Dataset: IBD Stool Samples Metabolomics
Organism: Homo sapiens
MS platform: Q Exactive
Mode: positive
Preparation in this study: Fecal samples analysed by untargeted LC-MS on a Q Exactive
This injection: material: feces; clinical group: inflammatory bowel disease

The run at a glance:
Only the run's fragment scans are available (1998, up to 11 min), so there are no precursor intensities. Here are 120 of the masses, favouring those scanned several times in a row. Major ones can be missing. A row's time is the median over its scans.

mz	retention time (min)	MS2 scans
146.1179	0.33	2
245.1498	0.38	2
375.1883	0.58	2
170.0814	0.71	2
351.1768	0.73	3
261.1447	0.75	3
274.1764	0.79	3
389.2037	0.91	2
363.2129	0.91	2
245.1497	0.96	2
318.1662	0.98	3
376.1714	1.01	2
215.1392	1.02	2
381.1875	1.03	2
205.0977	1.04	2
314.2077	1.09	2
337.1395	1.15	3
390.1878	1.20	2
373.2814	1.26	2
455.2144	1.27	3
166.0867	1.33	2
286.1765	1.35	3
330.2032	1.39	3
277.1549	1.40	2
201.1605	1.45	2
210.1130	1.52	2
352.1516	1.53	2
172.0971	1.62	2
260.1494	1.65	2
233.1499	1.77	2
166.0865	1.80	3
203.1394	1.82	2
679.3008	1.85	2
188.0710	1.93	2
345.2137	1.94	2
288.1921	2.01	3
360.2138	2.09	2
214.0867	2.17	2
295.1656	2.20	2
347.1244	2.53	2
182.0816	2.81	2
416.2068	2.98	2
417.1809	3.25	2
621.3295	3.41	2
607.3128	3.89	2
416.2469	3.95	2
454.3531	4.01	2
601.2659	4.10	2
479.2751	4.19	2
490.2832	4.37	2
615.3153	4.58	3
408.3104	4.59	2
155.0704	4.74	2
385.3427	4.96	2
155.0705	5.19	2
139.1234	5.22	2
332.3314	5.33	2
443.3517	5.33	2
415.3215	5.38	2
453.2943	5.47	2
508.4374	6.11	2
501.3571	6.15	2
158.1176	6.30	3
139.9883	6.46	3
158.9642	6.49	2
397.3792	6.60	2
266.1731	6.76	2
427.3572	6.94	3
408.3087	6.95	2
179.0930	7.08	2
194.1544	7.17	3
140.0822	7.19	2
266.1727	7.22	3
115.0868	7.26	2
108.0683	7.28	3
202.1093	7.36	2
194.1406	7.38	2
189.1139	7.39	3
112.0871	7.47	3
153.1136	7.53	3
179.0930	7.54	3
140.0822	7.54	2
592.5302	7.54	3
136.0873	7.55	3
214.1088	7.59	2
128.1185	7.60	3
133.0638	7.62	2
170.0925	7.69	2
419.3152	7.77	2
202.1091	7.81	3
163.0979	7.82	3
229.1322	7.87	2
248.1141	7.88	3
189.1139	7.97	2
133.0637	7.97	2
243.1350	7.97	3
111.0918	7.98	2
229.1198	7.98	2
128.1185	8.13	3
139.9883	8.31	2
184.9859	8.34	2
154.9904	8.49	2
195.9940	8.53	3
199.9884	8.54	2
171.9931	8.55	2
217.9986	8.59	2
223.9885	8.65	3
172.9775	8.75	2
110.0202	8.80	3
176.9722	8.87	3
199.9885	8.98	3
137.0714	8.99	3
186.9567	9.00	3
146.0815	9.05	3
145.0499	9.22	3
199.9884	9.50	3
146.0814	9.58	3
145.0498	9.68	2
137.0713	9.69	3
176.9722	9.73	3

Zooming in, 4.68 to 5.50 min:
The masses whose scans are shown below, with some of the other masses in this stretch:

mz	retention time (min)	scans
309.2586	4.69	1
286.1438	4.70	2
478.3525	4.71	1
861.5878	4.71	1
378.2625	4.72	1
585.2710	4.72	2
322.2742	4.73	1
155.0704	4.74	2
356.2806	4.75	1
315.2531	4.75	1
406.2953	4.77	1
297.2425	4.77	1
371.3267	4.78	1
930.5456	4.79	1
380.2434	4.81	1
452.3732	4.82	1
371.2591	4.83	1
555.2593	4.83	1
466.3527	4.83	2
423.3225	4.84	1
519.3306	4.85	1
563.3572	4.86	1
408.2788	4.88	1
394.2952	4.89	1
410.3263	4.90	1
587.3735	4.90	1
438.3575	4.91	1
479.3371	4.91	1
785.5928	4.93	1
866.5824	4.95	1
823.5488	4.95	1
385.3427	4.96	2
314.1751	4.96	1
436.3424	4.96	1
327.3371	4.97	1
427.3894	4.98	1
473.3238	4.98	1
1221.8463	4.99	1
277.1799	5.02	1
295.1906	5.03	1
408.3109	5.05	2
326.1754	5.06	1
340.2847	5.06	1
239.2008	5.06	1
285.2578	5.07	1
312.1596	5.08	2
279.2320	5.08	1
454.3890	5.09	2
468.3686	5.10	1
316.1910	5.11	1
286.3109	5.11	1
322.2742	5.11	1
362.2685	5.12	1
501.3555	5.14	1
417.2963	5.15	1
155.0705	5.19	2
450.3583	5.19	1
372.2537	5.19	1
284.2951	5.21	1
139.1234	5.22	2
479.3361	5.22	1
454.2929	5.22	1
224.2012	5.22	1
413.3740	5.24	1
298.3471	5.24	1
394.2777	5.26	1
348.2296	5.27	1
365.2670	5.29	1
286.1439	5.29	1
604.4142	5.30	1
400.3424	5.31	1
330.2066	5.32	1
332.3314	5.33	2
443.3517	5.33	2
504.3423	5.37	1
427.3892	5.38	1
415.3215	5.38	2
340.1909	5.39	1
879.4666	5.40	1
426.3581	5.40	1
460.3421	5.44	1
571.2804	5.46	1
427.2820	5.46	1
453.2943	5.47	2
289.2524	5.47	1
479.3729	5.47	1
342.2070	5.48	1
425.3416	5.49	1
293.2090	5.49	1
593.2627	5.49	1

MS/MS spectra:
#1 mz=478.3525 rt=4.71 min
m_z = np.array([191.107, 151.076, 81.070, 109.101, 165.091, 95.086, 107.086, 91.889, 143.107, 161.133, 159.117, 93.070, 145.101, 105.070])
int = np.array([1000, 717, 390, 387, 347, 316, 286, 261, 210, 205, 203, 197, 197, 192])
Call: C28H48NO5+; most likely C28H44O5 as [M+NH4]+. No structure assigned. Estimated probability 0.95. Class: Prenol lipids.
Assigned peaks: 191.107 = C12H15O2+ | 165.091 = C10H13O2+ | 161.133 = C12H17+ | 159.117 = C12H15+ | 151.076 = C9H11O2+ | 145.101 = C11H13+ | 143.107 = C8H15O2+ | 109.101 = C8H13+ | 107.086 = C8H11+ | 105.070 = C8H9+ | 95.086 = C7H11+ | 93.070 = C7H9+ | 81.070 = C6H9+

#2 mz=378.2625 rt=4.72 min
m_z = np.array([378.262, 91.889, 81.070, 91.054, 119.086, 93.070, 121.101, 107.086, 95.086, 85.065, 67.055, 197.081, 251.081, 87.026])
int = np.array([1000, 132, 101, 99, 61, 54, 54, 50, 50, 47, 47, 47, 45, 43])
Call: Best ion formula, uncertain: C20H37NNaO4+. Another ion of the same compound would help confirm this. Estimated probability 0.74.
Assigned peaks: 378.262 = C20H37NNaO4+ (precursor) | 197.081 = C10H13O4+ | 121.101 = C9H13+ | 119.086 = C9H11+ | 107.086 = C8H11+ | 95.086 = C7H11+ | 93.070 = C7H9+ | 91.054 = C7H7+ | 85.065 = C5H9O+ | 81.070 = C6H9+ | 67.055 = C5H7+

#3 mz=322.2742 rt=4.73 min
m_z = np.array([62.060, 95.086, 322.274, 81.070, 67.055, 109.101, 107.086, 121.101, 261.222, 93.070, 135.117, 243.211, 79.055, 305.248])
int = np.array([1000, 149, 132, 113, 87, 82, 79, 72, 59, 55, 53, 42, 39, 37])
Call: Tentatively the lipid NAE 18:3 (C20H35NO2, [M+H]+). Estimated probability 0.97.
Assigned peaks: 322.274 = C20H36NO2+ (precursor) | 261.222 = C18H29O+ (loss of C2H7NO) | 243.211 = C18H27+ | 135.117 = C10H15+ | 121.101 = C9H13+ | 109.101 = C8H13+ | 107.086 = C8H11+ | 95.086 = C7H11+ | 93.070 = C7H9+ | 81.070 = C6H9+ | 67.055 = C5H7+ | 62.060 = C2H8NO+

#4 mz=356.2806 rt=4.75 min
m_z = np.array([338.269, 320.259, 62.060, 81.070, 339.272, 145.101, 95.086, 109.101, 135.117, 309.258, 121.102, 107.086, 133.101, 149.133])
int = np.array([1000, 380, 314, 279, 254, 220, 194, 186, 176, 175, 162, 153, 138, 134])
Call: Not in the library, but it fragments like rosiptor (C=C1CCC2C(CN)C(C3(C)CCC(O)CC3CO)CCC12C) offset by +34.0055 = +H2O2. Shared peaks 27, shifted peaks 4. Ion C20H38NO4+, neutral C20H37NO4. The formula is firmer than the structure.
Assigned peaks: 338.269 = C20H36NO3+ (loss of H2O) | 320.259 = C20H34NO2+ (loss of 2 H2O) | 149.133 = C11H17+ | 145.101 = C11H13+ | 135.117 = C10H15+ | 133.101 = C10H13+ | 121.102 = C9H13+ | 109.101 = C8H13+ | 107.086 = C8H11+ | 95.086 = C7H11+ | 81.070 = C6H9+

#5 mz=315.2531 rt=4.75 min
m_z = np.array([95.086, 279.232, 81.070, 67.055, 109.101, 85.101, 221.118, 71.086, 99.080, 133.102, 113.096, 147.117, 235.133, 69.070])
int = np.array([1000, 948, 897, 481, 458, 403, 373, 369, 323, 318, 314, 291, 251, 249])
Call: C18H35O4+; most likely C18H34O4 as [M+H]+. No structure assigned. Estimated probability 0.92. Class: Fatty Acyls.
Assigned peaks: 279.232 = C18H31O2+ (loss of 2 H2O) | 147.117 = C11H15+ | 133.102 = C10H13+ | 113.096 = C7H13O+ | 109.101 = C8H13+ | 99.080 = C6H11O+ | 95.086 = C7H11+ | 85.101 = C6H13+ | 81.070 = C6H9+ | 71.086 = C5H11+ | 69.070 = C5H9+ | 67.055 = C5H7+

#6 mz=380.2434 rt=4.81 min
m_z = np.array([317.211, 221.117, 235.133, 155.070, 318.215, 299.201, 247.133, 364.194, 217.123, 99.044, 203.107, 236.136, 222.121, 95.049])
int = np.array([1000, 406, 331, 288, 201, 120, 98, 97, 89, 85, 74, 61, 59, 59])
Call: C21H34NO5+; most likely C21H30O5 as [M+NH4]+. No structure assigned. Estimated probability 0.93. Class: Prenol lipids.
Assigned peaks: 317.211 = C20H29O3+ (loss of CH5NO2) | 299.201 = C20H27O2+ | 247.133 = C15H19O3+ | 235.133 = C14H19O3+ | 221.117 = C13H17O3+ | 217.123 = C14H17O2+ | 203.107 = C13H15O2+ | 155.070 = C8H11O3+ | 99.044 = C5H7O2+ | 95.049 = C6H7O+

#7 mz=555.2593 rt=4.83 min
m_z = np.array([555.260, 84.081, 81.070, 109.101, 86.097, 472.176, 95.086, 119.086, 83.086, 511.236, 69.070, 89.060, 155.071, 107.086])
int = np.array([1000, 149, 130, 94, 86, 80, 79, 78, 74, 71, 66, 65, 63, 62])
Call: Small ions: 155.071 C8H11O3+, 119.086 C9H11+, 109.101 C8H13+, 107.086 C8H11+, 95.086 C7H11+, 89.060 C4H9O2+, 86.097 C5H12N+, 84.081 C5H10N+, 83.086 C6H11+, 81.070 C6H9+, 69.070 C5H9+. Commonly read as 89.060 (polyethylene glycol unit), 86.097 (leucine or isoleucine immonium), 84.081 (lysine or pipecolate immonium), though other structures fit. Formula: undetermined. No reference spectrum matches.

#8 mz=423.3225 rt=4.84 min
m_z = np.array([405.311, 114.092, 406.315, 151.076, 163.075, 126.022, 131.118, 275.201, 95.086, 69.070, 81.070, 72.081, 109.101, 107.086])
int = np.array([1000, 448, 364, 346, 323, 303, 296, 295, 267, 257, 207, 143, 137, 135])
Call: Composition C24H43N2O4+; not identified further. Estimated probability 0.92.
Assigned peaks: 405.311 = C24H41N2O3+ (loss of H2O) | 275.201 = C18H27O2+ | 163.075 = C10H11O2+ | 151.076 = C9H11O2+ | 131.118 = C6H15N2O+ | 114.092 = C6H12NO+ | 109.101 = C8H13+ | 107.086 = C8H11+ | 95.086 = C7H11+ | 81.070 = C6H9+ | 72.081 = C4H10N+ | 69.070 = C5H9+

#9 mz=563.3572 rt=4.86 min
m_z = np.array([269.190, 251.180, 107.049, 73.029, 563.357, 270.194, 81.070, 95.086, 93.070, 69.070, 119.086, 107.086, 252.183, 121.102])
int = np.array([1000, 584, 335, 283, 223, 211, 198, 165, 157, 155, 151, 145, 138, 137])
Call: C32H51O8+; most likely C32H50O8 as [M+H]+. No structure assigned. Estimated probability 0.94. Class: Steroids and steroid derivatives.
Chance of each structure for C32H50O8 [M+H]+: 0.07 CC1CCC2(OC1)OC1CC3C4CC=C5CC(O)CC(OC6OCC(O)C(O)C6O)C5(C)C4CCC3(C)C1C2C (in silico) | 0.03 CC1CCC2(OC1)OC1CC3C4CC=C5CC(OC6OCC(O)C(O)C6O)CC(O)C5(C)C4CCC3(C)C1C2C (in silico) | 0.90 other
Assigned peaks: 563.357 = C32H51O8+ (precursor) | 269.190 = C19H25O+ | 251.180 = C19H23+ | 121.102 = C9H13+ | 119.086 = C9H11+ | 107.086 = C8H11+ | 107.049 = C7H7O+ | 95.086 = C7H11+ | 93.070 = C7H9+ | 81.070 = C6H9+ | 73.029 = C3H5O2+ | 69.070 = C5H9+

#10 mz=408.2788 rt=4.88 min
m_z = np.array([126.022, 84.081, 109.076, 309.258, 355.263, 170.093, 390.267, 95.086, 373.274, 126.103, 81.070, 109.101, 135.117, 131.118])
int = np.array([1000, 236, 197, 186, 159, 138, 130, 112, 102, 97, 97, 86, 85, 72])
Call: C20H42NO5S+; most likely C20H41NO5S as [M+H]+. No structure assigned. Estimated probability 0.79.
Chance of each structure for C20H41NO5S [M+H]+: 0.11 CCCCCCCCCCCCCCCC(O)CC(=O)NCCS(=O)(=O)O (in silico) | 0.89 other
Assigned peaks: 390.267 = C20H40NO4S+ (loss of H2O) | 135.117 = C10H15+ | 126.022 = C2H8NO3S+ | 109.101 = C8H13+ | 95.086 = C7H11+ | 84.081 = C5H10N+ | 81.070 = C6H9+

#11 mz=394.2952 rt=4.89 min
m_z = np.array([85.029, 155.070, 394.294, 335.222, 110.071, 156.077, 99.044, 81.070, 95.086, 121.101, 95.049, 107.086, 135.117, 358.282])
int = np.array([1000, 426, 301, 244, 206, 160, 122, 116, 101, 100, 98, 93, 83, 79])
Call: Lipid: CAR 16:3 (C23H39NO4, [M+H]+).
Assigned peaks: 394.294 = C23H40NO4+ (precursor) | 335.222 = C20H31O4+ (loss of C3H9N) | 155.070 = C8H11O3+ | 135.117 = C10H15+ | 121.101 = C9H13+ | 107.086 = C8H11+ | 99.044 = C5H7O2+ | 95.086 = C7H11+ | 95.049 = C6H7O+ | 85.029 = C4H5O2+ | 81.070 = C6H9+

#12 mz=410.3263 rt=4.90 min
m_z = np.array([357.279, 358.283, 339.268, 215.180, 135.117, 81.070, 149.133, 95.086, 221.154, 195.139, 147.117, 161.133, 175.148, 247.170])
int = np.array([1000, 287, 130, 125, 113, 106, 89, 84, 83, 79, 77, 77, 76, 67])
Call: Putatively Deoxycholic acid (C24H40O4, [M+NH4]+): CC(CCC(=O)O)C1CCC2C3CCC4CC(O)CCC4(C)C3CC(O)C12C Alternative with the same formula: ChenoDeoxyCholic acid (CC(CCC(=O)O)C1CCC2C3C(O)CC4CC(O)CCC4(C)C3CCC12C). (Steroids and steroid derivatives).
Assigned peaks: 357.279 = C24H37O2+ (loss of 2 H2O + NH3) | 339.268 = C24H35O+ | 221.154 = C14H21O2+ | 215.180 = C16H23+ | 195.139 = C12H19O2+ | 175.148 = C13H19+ | 161.133 = C12H17+ | 149.133 = C11H17+ | 147.117 = C11H15+ | 135.117 = C10H15+ | 95.086 = C7H11+ | 81.070 = C6H9+

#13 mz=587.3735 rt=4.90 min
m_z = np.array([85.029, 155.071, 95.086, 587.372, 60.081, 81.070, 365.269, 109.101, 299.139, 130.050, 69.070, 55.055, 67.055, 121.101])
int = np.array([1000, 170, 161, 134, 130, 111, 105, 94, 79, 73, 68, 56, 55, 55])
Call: Small ions: 155.071 C8H11O3+, 130.050 C5H8NO3+, 121.101 C9H13+, 109.101 C8H13+, 95.086 C7H11+, 85.029 C4H5O2+, 81.070 C6H9+, 69.070 C5H9+, 67.055 C5H7+, 60.081 C3H10N+, 55.055 C4H7+. Commonly read as 85.029 (the acylcarnitine marker), though other structures fit. Tentative formulas, best first: C30H55N2O7S+, score 0.09. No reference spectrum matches.

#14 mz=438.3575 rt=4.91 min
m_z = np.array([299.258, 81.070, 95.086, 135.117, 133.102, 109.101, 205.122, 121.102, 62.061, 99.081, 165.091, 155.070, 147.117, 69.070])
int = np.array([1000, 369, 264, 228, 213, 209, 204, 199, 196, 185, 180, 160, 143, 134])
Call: Best ion formula, uncertain: C26H48NO4+. Estimated probability 0.84. Class: Steroids and steroid derivatives.
Assigned peaks: 299.258 = C18H35O3+ | 205.122 = C13H17O2+ | 165.091 = C10H13O2+ | 155.070 = C8H11O3+ | 147.117 = C11H15+ | 135.117 = C10H15+ | 133.102 = C10H13+ | 121.102 = C9H13+ | 109.101 = C8H13+ | 99.081 = C6H11O+ | 95.086 = C7H11+ | 81.070 = C6H9+ | 69.070 = C5H9+ | 62.061 = C2H8NO+

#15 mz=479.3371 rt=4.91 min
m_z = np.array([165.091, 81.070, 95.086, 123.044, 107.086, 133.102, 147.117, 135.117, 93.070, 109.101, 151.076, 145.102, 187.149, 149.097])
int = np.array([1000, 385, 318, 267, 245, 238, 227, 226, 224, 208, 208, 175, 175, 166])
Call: Formula only (level 4): ion C28H47O6+; adduct uncertain.
Assigned peaks: 187.149 = C14H19+ | 165.091 = C10H13O2+ | 151.076 = C9H11O2+ | 149.097 = C10H13O+ | 147.117 = C11H15+ | 145.102 = C11H13+ | 135.117 = C10H15+ | 133.102 = C10H13+ | 123.044 = C7H7O2+ | 109.101 = C8H13+ | 107.086 = C8H11+ | 95.086 = C7H11+ | 93.070 = C7H9+ | 81.070 = C6H9+

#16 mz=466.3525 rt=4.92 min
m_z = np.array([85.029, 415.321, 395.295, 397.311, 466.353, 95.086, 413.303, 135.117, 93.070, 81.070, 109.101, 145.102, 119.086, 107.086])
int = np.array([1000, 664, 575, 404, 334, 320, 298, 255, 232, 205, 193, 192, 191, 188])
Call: [M+H]+ of CAR 20:3;O, C27H47NO5 (rule-based lipid annotation). The places of the oxygens and of any double bond are not determined.
Assigned peaks: 466.353 = C27H48NO5+ (precursor) | 395.295 = C27H39O2+ | 145.102 = C11H13+ | 135.117 = C10H15+ | 119.086 = C9H11+ | 109.101 = C8H13+ | 107.086 = C8H11+ | 95.086 = C7H11+ | 93.070 = C7H9+ | 85.029 = C4H5O2+ | 81.070 = C6H9+

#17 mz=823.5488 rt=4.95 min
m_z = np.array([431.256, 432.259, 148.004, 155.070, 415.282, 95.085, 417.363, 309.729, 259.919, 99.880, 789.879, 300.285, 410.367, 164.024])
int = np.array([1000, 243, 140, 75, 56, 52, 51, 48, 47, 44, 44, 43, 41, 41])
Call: Appears at about the same time as scan 12, and together they fit one molecule, C24H40O4, as [M+NH4]+ there and [2M+K]+ here. From this scan alone: Small ions: 155.070 C8H11O3+, 95.085 C7H11+. Formula: undetermined. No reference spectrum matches.

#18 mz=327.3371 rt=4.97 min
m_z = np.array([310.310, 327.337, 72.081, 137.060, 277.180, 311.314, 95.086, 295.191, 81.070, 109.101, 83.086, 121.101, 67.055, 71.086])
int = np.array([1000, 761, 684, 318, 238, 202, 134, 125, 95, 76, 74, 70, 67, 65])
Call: Tentatively palmitoylputrescine, CCCCCCCCCCCCCCCC(=O)NCCCCN or a related isomer (C20H42N2O, [M+H]+). Estimated probability 0.57. Class: Fatty Acyls.
Chance of each structure for C20H42N2O [M+H]+: 0.45 palmitoylputrescine, CCCCCCCCCCCCCCCC(=O)NCCCCN | 0.55 other
Assigned peaks: 327.337 = C20H43N2O+ (precursor) | 310.310 = C20H40NO+ (loss of NH3) | 121.101 = C9H13+ | 109.101 = C8H13+ | 95.086 = C7H11+ | 83.086 = C6H11+ | 81.070 = C6H9+ | 72.081 = C4H10N+ | 71.086 = C5H11+ | 67.055 = C5H7+

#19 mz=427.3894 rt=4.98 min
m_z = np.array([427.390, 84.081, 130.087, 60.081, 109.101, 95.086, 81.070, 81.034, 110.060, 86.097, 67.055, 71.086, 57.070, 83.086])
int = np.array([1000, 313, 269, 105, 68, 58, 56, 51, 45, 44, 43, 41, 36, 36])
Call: Best ion formula, uncertain: C25H51N2O3+. Estimated probability 0.83. Class: Carboxylic acids and derivatives.
Assigned peaks: 427.390 = C25H51N2O3+ (precursor) | 130.087 = C6H12NO2+ | 110.060 = C6H8NO+ | 109.101 = C8H13+ | 95.086 = C7H11+ | 86.097 = C5H12N+ | 84.081 = C5H10N+ | 83.086 = C6H11+ | 81.070 = C6H9+ | 81.034 = C5H5O+ | 71.086 = C5H11+ | 67.055 = C5H7+ | 60.081 = C3H10N+ | 57.070 = C4H9+

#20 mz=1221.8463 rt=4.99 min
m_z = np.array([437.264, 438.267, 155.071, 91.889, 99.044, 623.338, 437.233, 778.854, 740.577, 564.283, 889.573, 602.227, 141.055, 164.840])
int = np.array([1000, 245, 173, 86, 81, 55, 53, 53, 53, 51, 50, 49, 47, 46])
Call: Small ions: 155.071 C8H11O3+, 99.044 C5H7O2+. Formula: undetermined. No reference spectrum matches.

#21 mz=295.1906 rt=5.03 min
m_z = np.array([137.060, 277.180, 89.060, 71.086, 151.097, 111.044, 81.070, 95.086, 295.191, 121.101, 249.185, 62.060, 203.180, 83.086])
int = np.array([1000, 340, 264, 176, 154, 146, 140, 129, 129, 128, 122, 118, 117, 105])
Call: Composition C17H27O4+; not identified further. Estimated probability 0.99.
Assigned peaks: 295.191 = C17H27O4+ (precursor) | 277.180 = C17H25O3+ (loss of H2O) | 249.185 = C16H25O2+ (loss of CH2O2) | 203.180 = C15H23+ (loss of C2H4O4) | 151.097 = C6H15O4+ | 137.060 = C8H9O2+ | 121.101 = C9H13+ | 111.044 = C6H7O2+ | 95.086 = C7H11+ | 83.086 = C6H11+ | 81.070 = C6H9+ | 71.086 = C5H11+

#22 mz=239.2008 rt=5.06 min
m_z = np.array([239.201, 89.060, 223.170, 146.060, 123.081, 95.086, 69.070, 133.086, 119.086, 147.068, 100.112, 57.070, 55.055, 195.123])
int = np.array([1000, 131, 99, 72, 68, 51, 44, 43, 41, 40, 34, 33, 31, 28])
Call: Composition C15H27O2+; not identified further. Estimated probability 0.99.
Assigned peaks: 239.201 = C15H27O2+ (precursor) | 223.170 = C14H23O2+ (loss of CH4) | 123.081 = C8H11O+ | 119.086 = C9H11+ | 95.086 = C7H11+ | 69.070 = C5H9+ | 57.070 = C4H9+ | 55.055 = C4H7+

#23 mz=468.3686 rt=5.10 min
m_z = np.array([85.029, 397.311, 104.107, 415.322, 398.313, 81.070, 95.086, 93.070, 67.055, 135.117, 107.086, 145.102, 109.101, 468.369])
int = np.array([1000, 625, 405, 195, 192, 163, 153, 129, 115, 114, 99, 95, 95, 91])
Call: acylcarnitine; CAR 20:2;O; C27H49NO5; [M+H]+.
Assigned peaks: 468.369 = C27H50NO5+ (precursor) | 415.322 = C27H43O3+ (loss of 2 H2O + NH3) | 397.311 = C27H41O2+ | 145.102 = C11H13+ | 135.117 = C10H15+ | 109.101 = C8H13+ | 107.086 = C8H11+ | 104.107 = C5H14NO+ | 95.086 = C7H11+ | 93.070 = C7H9+ | 85.029 = C4H5O2+ | 81.070 = C6H9+ | 67.055 = C5H7+

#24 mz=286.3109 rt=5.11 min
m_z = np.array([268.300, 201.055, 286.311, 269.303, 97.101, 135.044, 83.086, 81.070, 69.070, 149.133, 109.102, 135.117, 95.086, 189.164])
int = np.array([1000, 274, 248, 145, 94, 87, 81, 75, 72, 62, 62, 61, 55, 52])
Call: C18H40NO+; most likely C18H39NO as [M+H]+. No structure assigned. Estimated probability 0.97.
Assigned peaks: 286.311 = C18H40NO+ (precursor) | 268.300 = C18H38N+ (loss of H2O) | 109.102 = C8H13+ | 97.101 = C7H13+ | 95.086 = C7H11+ | 83.086 = C6H11+ | 81.070 = C6H9+ | 69.070 = C5H9+

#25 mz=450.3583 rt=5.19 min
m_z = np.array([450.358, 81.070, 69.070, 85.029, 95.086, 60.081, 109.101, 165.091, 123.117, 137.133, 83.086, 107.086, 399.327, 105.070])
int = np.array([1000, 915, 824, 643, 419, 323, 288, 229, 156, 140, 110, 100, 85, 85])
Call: Composition C27H48NO4+; not identified further. Estimated probability 0.99.
Assigned peaks: 450.358 = C27H48NO4+ (precursor) | 165.091 = C10H13O2+ | 137.133 = C10H17+ | 123.117 = C9H15+ | 109.101 = C8H13+ | 107.086 = C8H11+ | 105.070 = C8H9+ | 95.086 = C7H11+ | 85.029 = C4H5O2+ | 83.086 = C6H11+ | 81.070 = C6H9+ | 69.070 = C5H9+ | 60.081 = C3H10N+

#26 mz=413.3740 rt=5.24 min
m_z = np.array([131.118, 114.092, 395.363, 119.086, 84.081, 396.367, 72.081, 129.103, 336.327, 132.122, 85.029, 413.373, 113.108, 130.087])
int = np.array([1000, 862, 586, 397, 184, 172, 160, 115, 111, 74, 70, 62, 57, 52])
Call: C24H49N2O3+; most likely C24H48N2O3 as [M+H]+. No structure assigned. Estimated probability 0.97.
Chance of each structure for C24H48N2O3 [M+H]+: 0.17 CCCCCCC(O)CCCCCCCCCCC(=O)NCCCCNC(C)=O (in silico) | 0.83 other
Assigned peaks: 413.373 = C24H49N2O3+ (precursor) | 395.363 = C24H47N2O2+ (loss of H2O) | 336.327 = C22H42NO+ (loss of C2H7NO2) | 131.118 = C6H15N2O+ | 130.087 = C6H12NO2+ | 129.103 = C6H13N2O+ | 119.086 = C9H11+ | 114.092 = C6H12NO+ | 113.108 = C6H13N2+ | 85.029 = C4H5O2+ | 84.081 = C5H10N+ | 72.081 = C4H10N+

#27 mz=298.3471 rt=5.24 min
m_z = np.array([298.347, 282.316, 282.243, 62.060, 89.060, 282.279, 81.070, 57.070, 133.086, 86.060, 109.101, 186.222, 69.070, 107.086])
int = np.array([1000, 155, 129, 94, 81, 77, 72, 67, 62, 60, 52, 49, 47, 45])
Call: Composition C20H44N+; not identified further.

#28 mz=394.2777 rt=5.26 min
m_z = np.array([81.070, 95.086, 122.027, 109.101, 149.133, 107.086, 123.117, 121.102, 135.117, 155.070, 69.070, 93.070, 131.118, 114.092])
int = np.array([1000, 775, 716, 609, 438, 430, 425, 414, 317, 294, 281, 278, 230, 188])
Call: Tentatively S-geranylgeranyl-cysteine, CC(C)=CCCC(C)=CCCC(C)=CCCC(C)=CCSCC(N)C(=O)O (C23H39NO2S, [M+H]+). Estimated probability 0.57. Class: Prenol lipids.
Chance of each structure for C23H39NO2S [M+H]+: 0.57 S-geranylgeranyl-cysteine, CC(C)=CCCC(C)=CCCC(C)=CCCC(C)=CCSCC(N)C(=O)O | 0.06 CC(C)=CCCC(C)=CCC(C=C(C)CCC=C(C)C)SCC(N)C(=O)O | 0.05 CC(C)=CCCC(C)=CCCC(C)=CCCC(C)=CCNC(CS)C(=O)O | 0.03 CC(C)=CCCC(C)=CCCC(C)=CCCC(C)=CCOC(=O)C(N)CS | 0.29 other
Assigned peaks: 149.133 = C11H17+ | 135.117 = C10H15+ | 123.117 = C9H15+ | 122.027 = C3H8NO2S+ | 121.102 = C9H13+ | 114.092 = C6H12NO+ | 109.101 = C8H13+ | 107.086 = C8H11+ | 95.086 = C7H11+ | 93.070 = C7H9+ | 81.070 = C6H9+ | 69.070 = C5H9+

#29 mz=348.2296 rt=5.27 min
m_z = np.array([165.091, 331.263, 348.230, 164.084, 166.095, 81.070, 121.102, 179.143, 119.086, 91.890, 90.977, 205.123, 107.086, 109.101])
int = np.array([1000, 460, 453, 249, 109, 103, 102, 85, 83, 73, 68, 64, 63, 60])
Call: Best ion formula, uncertain: C19H35KNO2+. Another ion of the same compound would help confirm this. Estimated probability 0.55.
Assigned peaks: 348.230 = C19H35KNO2+ (precursor) | 179.143 = C12H19O+ | 165.091 = C10H13O2+ | 164.084 = C8H15KN+ | 121.102 = C9H13+ | 119.086 = C9H11+ | 109.101 = C8H13+ | 107.086 = C8H11+ | 81.070 = C6H9+

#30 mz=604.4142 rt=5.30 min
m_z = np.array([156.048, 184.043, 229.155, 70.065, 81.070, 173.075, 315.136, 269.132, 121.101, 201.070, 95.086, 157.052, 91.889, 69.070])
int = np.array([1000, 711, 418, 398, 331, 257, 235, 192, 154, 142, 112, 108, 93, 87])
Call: Small ions: 121.101 C9H13+, 95.086 C7H11+, 81.070 C6H9+, 70.065 C4H8N+, 69.070 C5H9+. Commonly read as 70.065 (proline immonium), though other structures fit. Formula: undetermined. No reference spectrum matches.

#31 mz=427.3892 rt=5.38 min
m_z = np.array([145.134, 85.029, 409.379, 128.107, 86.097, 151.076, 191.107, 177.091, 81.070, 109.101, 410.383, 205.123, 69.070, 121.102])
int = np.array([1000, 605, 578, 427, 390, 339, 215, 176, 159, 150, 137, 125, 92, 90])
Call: Best ion formula, uncertain: C25H51N2O3+. Estimated probability 0.69.
Assigned peaks: 409.379 = C25H49N2O2+ (loss of H2O) | 205.123 = C13H17O2+ | 191.107 = C12H15O2+ | 177.091 = C11H13O2+ | 151.076 = C9H11O2+ | 145.134 = C7H17N2O+ | 128.107 = C7H14NO+ | 121.102 = C9H13+ | 109.101 = C8H13+ | 86.097 = C5H12N+ | 85.029 = C4H5O2+ | 81.070 = C6H9+ | 69.070 = C5H9+

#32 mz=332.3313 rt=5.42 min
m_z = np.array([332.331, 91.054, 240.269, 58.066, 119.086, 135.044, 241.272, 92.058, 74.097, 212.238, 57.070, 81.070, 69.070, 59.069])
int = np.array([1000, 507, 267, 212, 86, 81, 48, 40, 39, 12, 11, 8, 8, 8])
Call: Composition C23H42N+; not identified further. Estimated probability 1.00. Class: Benzene and substituted derivatives.
Assigned peaks: 332.331 = C23H42N+ (precursor) | 240.269 = C16H34N+ (loss of C7H8) | 119.086 = C9H11+ | 91.054 = C7H7+ | 74.097 = C4H12N+ | 58.066 = C3H8N+

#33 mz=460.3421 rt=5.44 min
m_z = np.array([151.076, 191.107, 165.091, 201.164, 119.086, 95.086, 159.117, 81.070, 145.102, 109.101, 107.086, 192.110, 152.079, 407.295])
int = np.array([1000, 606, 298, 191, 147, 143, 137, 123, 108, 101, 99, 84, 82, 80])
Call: Composition C28H46NO4+; not identified further. Estimated probability 1.00. Class: Prenol lipids.
Assigned peaks: 407.295 = C28H39O2+ (loss of 2 H2O + NH3) | 201.164 = C15H21+ | 191.107 = C12H15O2+ | 165.091 = C10H13O2+ | 159.117 = C12H15+ | 151.076 = C9H11O2+ | 145.102 = C11H13+ | 119.086 = C9H11+ | 109.101 = C8H13+ | 107.086 = C8H11+ | 95.086 = C7H11+ | 81.070 = C6H9+

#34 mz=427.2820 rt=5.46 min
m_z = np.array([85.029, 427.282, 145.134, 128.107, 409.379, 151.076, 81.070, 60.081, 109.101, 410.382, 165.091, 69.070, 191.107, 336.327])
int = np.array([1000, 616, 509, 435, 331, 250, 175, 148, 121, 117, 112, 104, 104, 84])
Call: [M+Na]+ of C25H40O4: methyl (3alpha)-3-hydroxy-12-oxocholan-24-oate, COC(=O)CCC(C)C1CCC2C3CCC4CC(O)CCC4(C)C3CC(=O)C12C, or an isomer much like it. Estimated probability 0.90. Class: Steroids and steroid derivatives. Another ion of the same compound would help confirm this.
Assigned peaks: 427.282 = C25H40NaO4+ (precursor) | 191.107 = C12H15O2+ | 165.091 = C10H13O2+ | 151.076 = C9H11O2+ | 109.101 = C8H13+ | 85.029 = C4H5O2+ | 81.070 = C6H9+ | 69.070 = C5H9+

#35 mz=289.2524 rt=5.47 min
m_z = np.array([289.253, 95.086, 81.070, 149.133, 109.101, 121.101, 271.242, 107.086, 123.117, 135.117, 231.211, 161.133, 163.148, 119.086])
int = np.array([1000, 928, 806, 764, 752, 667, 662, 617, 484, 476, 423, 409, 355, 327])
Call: Composition C20H33O+; not identified further. Estimated probability 1.00.
Assigned peaks: 289.253 = C20H33O+ (precursor) | 271.242 = C20H31+ (loss of H2O) | 231.211 = C17H27+ (loss of C3H6O) | 163.148 = C12H19+ | 161.133 = C12H17+ | 149.133 = C11H17+ | 135.117 = C10H15+ | 123.117 = C9H15+ | 121.101 = C9H13+ | 119.086 = C9H11+ | 109.101 = C8H13+ | 107.086 = C8H11+ | 95.086 = C7H11+ | 81.070 = C6H9+

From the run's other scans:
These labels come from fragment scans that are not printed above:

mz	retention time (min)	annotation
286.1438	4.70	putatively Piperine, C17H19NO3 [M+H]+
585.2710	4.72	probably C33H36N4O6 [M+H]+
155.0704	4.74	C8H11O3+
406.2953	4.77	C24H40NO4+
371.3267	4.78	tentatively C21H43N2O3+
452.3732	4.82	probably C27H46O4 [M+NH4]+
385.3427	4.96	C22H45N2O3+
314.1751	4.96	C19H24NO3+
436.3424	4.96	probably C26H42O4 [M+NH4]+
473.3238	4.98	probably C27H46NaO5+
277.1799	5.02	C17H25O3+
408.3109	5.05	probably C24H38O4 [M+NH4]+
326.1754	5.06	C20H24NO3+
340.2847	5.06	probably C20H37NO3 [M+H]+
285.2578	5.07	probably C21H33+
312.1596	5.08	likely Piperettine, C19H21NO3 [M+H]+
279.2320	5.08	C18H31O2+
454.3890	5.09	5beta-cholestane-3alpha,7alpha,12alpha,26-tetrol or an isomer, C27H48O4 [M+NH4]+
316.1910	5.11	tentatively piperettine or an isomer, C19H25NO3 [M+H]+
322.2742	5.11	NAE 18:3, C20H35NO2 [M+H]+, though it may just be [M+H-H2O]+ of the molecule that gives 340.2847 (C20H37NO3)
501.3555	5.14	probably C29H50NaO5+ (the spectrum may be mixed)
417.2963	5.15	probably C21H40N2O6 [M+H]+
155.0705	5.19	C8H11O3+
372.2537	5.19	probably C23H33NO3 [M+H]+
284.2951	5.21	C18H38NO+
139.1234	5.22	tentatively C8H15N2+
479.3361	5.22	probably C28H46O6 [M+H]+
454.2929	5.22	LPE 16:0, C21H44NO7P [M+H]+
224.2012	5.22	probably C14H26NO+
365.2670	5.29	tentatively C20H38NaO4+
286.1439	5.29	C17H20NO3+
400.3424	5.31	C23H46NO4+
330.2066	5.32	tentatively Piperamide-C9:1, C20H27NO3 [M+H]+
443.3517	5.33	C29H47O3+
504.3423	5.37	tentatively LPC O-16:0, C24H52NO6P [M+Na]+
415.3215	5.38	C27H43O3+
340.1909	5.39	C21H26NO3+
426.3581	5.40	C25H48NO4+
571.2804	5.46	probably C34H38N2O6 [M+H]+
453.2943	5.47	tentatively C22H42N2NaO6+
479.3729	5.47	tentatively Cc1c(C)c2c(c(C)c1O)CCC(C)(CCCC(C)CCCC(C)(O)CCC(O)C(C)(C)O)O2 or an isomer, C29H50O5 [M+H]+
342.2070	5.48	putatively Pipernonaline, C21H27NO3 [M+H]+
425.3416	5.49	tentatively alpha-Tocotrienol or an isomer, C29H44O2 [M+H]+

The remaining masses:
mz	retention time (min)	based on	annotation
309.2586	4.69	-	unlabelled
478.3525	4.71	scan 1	probably C28H44O5 [M+NH4]+
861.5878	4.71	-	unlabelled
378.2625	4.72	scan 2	tentatively C20H37NNaO4+
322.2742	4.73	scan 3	tentatively NAE 18:3, C20H35NO2 [M+H]+
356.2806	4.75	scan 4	C20H38NO4+
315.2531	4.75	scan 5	probably C18H34O4 [M+H]+
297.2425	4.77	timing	probably [M+H-H2O]+ of the molecule that gives 315.2531 (C18H34O4)
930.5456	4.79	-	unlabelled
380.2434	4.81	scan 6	probably C21H30O5 [M+NH4]+
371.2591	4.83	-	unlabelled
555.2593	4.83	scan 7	unlabelled
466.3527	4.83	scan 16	CAR 20:3;O, C27H47NO5 [M+H]+
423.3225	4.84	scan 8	C24H43N2O4+
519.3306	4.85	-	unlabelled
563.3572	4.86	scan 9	probably C32H50O8 [M+H]+
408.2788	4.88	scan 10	probably C20H41NO5S [M+H]+
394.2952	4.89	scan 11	CAR 16:3, C23H39NO4 [M+H]+
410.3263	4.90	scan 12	putatively Deoxycholic acid or an isomer, C24H40O4 [M+NH4]+
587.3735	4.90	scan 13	unlabelled
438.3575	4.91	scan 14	tentatively C26H48NO4+
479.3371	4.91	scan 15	C28H47O6+
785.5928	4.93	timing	probably [2M+H]+ of the molecule that gives 410.3263 (putatively Deoxycholic acid or an isomer)
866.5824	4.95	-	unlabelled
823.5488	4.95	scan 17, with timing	probably [2M+K]+ of the molecule that gives 410.3263 (putatively Deoxycholic acid or an isomer)
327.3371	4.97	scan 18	tentatively palmitoylputrescine or an isomer, C20H42N2O [M+H]+
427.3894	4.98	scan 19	tentatively C25H51N2O3+
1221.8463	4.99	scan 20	unlabelled
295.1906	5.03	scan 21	C17H27O4+
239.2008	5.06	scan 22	C15H27O2+
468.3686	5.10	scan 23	CAR 20:2;O, C27H49NO5 [M+H]+
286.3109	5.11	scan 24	probably C18H39NO [M+H]+
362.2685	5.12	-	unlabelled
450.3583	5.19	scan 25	C27H48NO4+
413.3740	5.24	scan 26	probably C24H48N2O3 [M+H]+
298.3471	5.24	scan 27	probably C20H44N+
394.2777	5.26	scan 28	tentatively S-geranylgeranyl-cysteine, C23H39NO2S [M+H]+
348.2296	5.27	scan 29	tentatively C19H35KNO2+
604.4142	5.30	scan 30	unlabelled
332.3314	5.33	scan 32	C23H42N+
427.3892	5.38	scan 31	tentatively C25H51N2O3+
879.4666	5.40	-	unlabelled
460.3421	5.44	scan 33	C28H46NO4+
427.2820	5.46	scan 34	likely methyl (3alpha)-3-hydroxy-12-oxocholan-24-oate or an isomer, C25H40O4 [M+Na]+
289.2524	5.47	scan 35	C20H33O+
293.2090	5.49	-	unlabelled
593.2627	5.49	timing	probably [M+Na]+ of the molecule that gives 571.2804 (C34H38N2O6)

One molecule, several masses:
- At 4.75 min, 2 masses probably come from one molecule, C18H34O4: 315.2531 [M+H]+ and 297.2425 [M+H-H2O]+.
- At 4.90 min, 3 masses probably come from one molecule, putatively Deoxycholic acid or an isomer (C24H40O4): 410.3263 [M+NH4]+, 785.5928 [2M+H]+ and 823.5488 [2M+K]+.
- At 5.46 min, 2 masses probably come from one molecule, C34H38N2O6: 571.2804 [M+H]+ and 593.2627 [M+Na]+.